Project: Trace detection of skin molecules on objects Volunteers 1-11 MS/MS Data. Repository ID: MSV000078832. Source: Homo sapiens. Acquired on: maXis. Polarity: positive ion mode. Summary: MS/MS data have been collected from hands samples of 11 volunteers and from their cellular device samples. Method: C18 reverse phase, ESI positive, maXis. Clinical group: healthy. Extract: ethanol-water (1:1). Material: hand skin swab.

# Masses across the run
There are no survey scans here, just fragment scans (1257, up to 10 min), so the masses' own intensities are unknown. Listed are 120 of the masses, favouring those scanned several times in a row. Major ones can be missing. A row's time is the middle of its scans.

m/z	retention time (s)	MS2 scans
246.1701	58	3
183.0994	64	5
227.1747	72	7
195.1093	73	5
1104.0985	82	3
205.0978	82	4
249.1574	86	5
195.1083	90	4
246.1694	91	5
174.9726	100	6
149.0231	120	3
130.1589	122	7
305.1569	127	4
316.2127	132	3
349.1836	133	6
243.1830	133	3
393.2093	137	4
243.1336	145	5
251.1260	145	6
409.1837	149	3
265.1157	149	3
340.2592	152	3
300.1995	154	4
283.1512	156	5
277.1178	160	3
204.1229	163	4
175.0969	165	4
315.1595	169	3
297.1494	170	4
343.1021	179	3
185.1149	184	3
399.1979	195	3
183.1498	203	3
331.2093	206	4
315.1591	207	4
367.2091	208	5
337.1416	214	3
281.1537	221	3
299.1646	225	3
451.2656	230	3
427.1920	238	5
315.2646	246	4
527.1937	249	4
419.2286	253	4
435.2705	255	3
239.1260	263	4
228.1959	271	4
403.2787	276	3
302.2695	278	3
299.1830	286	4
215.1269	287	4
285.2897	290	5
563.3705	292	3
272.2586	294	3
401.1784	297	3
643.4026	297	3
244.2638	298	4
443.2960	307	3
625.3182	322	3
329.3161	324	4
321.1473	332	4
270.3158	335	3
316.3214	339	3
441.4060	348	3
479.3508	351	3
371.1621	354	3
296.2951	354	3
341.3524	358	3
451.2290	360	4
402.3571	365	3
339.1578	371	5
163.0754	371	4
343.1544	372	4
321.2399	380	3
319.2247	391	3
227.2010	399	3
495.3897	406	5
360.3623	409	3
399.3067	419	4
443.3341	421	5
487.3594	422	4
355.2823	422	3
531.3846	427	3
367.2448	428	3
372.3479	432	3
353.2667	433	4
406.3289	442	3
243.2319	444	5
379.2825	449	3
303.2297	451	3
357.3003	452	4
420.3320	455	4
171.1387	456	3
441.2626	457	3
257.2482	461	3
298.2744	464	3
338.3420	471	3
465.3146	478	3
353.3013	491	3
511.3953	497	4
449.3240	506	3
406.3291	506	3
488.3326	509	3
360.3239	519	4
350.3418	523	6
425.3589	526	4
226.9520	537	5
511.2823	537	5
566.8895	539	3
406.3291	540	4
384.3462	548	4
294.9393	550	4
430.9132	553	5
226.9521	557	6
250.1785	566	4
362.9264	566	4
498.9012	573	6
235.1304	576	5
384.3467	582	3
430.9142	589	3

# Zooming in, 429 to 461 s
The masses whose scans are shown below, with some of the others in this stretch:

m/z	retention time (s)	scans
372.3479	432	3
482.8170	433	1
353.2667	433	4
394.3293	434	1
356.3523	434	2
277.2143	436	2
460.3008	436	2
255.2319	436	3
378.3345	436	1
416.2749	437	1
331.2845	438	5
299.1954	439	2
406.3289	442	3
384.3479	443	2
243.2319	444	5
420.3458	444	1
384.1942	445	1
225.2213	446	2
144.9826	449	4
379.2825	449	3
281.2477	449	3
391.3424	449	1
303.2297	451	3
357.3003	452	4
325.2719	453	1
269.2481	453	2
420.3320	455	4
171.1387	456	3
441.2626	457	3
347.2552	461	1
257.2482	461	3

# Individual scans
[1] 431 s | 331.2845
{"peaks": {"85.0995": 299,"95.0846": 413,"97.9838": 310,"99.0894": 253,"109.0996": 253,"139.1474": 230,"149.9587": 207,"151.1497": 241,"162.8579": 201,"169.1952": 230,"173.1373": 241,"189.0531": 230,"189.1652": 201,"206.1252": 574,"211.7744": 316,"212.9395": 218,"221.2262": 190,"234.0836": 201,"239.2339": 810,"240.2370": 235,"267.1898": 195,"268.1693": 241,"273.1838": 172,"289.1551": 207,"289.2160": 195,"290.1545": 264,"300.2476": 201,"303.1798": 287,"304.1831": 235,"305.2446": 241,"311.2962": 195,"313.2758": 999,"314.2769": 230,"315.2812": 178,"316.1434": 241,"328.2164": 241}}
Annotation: Small ions: 169.1952 C12H25+, 139.1474 C10H19+. No formula scored well. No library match.

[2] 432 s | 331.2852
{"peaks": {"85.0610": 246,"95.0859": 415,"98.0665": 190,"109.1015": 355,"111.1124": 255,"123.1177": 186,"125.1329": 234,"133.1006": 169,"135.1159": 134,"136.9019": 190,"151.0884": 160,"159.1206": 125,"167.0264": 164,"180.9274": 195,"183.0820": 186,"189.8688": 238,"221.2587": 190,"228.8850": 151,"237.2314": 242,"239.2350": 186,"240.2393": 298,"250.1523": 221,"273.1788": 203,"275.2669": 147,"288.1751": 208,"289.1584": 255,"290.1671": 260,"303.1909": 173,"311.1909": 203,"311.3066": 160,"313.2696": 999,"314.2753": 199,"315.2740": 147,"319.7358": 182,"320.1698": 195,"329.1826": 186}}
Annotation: Ion formula probably C19H39O4+. A better scan would help confirm this. Much of the strong signal is not assigned to this ion.

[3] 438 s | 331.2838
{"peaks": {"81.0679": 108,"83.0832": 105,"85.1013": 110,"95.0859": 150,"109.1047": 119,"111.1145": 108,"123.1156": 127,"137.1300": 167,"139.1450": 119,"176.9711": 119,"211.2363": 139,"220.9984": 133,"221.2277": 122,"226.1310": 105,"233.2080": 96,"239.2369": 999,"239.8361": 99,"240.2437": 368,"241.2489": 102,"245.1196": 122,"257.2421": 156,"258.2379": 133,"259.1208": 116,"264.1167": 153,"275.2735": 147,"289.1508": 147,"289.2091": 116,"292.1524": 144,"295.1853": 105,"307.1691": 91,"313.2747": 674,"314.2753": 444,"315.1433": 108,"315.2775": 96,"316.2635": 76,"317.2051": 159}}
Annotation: Small ions: 95.0859 C7H11+, 85.1013 C6H13+. No formula scored well. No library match.

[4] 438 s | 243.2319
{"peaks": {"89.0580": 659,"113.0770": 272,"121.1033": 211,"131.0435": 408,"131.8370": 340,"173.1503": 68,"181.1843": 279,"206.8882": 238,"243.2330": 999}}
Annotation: Ion formula probably C15H31O2+. A better scan would help confirm this. Much of the strong signal is not assigned to this ion.

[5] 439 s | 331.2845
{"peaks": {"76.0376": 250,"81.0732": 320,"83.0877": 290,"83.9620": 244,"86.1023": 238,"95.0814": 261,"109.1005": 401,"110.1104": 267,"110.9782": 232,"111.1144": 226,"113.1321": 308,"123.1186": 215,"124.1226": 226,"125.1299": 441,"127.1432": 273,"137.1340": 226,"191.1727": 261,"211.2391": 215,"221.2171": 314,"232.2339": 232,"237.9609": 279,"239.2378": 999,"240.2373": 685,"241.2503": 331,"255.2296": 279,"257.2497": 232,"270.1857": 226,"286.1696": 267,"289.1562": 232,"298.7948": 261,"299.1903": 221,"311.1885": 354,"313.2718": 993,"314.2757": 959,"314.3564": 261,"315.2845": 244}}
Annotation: Ion formula probably C19H39O4+. A better scan would help confirm this. Much of the strong signal is not assigned to this ion.

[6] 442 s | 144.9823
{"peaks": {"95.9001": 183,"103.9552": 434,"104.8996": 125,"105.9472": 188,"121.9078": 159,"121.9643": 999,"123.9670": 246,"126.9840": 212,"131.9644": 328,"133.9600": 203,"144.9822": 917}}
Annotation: Reads as inorganic or metal-containing ion. (p = 0.80)

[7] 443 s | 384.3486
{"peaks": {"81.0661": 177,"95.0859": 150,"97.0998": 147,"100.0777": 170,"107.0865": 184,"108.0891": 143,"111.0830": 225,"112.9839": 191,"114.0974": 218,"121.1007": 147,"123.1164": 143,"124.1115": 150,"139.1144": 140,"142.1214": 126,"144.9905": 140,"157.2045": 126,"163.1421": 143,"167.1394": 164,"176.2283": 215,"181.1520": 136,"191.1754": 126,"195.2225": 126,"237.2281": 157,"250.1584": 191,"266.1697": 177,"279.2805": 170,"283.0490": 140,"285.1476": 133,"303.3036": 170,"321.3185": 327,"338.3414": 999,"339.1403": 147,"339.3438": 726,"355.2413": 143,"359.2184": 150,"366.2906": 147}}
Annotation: Ion formula probably C23H46NO3+. Much of the strong signal is not assigned to this ion.

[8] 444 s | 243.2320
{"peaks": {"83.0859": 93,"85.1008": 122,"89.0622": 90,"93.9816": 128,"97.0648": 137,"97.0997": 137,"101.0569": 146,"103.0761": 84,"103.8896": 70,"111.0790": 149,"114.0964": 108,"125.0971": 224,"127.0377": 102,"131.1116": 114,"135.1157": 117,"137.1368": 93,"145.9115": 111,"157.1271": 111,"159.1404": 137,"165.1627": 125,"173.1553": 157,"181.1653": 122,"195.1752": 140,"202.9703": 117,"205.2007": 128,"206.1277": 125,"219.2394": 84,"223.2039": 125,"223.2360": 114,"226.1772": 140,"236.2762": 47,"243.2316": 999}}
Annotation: Ion formula probably C15H31O2+. A better scan would help confirm this.

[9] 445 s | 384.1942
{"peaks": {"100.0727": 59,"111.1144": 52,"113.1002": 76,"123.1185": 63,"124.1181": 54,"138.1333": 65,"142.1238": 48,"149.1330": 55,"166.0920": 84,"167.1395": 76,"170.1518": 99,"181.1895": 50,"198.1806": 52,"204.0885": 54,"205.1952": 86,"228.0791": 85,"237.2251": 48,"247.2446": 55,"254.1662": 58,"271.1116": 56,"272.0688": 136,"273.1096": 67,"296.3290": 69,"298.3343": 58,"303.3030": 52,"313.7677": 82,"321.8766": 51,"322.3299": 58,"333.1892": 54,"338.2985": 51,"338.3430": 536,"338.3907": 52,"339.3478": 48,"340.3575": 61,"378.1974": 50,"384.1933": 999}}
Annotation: Ion formula probably C24H27NNaO2+. Another ion of the same compound would help confirm this.

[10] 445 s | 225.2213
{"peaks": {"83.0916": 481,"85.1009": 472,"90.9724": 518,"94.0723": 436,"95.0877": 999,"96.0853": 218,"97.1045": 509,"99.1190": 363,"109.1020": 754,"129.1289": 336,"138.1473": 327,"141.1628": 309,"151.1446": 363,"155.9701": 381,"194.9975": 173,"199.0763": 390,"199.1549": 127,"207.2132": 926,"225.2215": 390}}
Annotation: Small ions: 141.1628 C10H21+, 109.1020 C8H13+, 85.1009 C6H13+. No formula scored well. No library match.

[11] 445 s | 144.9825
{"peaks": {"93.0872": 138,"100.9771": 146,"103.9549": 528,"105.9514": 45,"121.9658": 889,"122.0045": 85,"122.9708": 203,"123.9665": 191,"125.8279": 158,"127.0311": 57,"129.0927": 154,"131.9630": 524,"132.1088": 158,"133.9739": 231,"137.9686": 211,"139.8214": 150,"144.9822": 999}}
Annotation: Reads as inorganic or metal-containing ion. (p = 0.80)

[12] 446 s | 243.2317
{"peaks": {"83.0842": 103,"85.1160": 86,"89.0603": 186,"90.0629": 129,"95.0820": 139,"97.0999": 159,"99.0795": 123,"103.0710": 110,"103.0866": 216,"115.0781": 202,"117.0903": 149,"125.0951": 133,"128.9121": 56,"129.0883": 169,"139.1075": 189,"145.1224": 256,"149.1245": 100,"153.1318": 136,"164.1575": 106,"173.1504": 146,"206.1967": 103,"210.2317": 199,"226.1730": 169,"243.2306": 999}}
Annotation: Small ions: 89.0603 C4H9O2+. No formula scored well. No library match.

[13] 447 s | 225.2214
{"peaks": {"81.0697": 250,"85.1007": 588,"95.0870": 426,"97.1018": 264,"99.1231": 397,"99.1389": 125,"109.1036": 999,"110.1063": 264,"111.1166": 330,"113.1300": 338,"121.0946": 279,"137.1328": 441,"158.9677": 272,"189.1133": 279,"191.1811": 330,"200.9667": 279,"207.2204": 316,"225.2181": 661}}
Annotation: Small ions: 137.1328 C10H17+, 111.1166 C8H15+, 97.1018 C7H13+, 85.1007 C6H13+, 81.0697 C6H9+. No formula scored well. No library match.

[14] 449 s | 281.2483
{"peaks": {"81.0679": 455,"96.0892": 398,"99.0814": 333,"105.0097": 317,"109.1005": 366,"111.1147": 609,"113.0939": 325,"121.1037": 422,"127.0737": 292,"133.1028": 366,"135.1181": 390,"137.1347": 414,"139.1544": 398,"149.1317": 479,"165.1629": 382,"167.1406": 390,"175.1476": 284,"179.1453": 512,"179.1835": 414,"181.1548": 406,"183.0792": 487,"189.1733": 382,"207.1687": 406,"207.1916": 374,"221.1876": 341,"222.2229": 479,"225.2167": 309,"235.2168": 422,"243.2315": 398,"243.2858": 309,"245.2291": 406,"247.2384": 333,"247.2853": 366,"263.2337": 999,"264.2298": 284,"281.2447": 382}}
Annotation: Ion formula probably C18H33O2+. Much of the strong signal is not assigned to this ion.

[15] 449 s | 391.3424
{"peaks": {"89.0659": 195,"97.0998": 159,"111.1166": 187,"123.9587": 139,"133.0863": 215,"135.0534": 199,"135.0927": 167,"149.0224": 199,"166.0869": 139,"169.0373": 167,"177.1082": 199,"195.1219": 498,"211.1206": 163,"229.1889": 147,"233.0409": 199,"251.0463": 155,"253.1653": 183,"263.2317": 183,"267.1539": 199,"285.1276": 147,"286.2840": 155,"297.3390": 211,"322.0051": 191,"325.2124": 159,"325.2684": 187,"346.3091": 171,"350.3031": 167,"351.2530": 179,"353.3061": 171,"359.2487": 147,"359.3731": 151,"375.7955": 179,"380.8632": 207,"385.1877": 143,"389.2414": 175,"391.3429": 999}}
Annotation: Small ions: 133.0863 C6H13O3+, 111.1166 C8H15+. No formula scored well. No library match.

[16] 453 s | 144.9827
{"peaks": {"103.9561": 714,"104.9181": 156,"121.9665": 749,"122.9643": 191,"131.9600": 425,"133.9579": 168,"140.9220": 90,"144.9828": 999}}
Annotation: Reads as inorganic or metal-containing ion. (p = 0.80)

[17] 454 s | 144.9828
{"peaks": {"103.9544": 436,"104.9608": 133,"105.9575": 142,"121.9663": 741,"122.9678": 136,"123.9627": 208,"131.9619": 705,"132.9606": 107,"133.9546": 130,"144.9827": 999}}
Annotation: Reads as inorganic or metal-containing ion. (p = 0.80)

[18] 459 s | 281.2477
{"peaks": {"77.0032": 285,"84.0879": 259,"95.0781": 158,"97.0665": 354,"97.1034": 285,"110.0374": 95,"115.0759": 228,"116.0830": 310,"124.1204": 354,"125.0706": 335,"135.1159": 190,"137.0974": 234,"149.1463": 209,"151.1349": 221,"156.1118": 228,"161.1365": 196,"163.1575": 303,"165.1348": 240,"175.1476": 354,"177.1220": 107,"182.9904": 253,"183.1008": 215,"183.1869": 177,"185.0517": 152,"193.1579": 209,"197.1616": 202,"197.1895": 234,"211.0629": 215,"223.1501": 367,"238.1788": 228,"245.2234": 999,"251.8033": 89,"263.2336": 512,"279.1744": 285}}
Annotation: Ion formula probably C18H33O2+. A better scan would help confirm this. Much of the strong signal is not assigned to this ion.

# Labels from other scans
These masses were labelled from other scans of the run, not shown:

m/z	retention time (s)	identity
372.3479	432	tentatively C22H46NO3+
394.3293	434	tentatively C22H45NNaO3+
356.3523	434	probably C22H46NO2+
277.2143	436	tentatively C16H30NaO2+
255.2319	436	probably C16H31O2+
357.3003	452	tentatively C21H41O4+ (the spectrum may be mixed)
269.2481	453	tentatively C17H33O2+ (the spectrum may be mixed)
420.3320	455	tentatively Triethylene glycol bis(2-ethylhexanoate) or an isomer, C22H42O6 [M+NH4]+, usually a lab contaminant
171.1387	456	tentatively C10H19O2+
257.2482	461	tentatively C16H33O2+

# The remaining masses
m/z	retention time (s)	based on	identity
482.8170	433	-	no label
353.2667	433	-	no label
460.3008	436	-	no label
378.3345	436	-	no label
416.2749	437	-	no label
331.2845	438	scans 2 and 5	tentatively C19H39O4+ (the spectrum may be mixed)
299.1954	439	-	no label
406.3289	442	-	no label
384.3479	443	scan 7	tentatively C23H46NO3+ (the spectrum may be mixed)
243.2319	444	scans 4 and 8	tentatively C15H31O2+ (the spectrum may be mixed)
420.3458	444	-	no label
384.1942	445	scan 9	tentatively C24H27NNaO2+
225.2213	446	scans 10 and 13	no label
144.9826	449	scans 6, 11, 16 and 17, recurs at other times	probably an inorganic or metal-containing ion (perhaps background, or a peak's tail)
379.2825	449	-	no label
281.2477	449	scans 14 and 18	tentatively C18H33O2+ (the spectrum may be mixed)
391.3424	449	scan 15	no label
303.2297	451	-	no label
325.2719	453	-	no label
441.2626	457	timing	probably [M+K]+ of the molecule that gives 420.3320 (tentatively Triethylene glycol bis(2-ethylhexanoate) or an isomer), usually a lab contaminant
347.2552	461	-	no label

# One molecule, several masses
- At 455 s, 2 masses probably come from one molecule, tentatively Triethylene glycol bis(2-ethylhexanoate) or an isomer (C22H42O6), usually a lab contaminant: 420.3320 [M+NH4]+ and 441.2626 [M+K]+.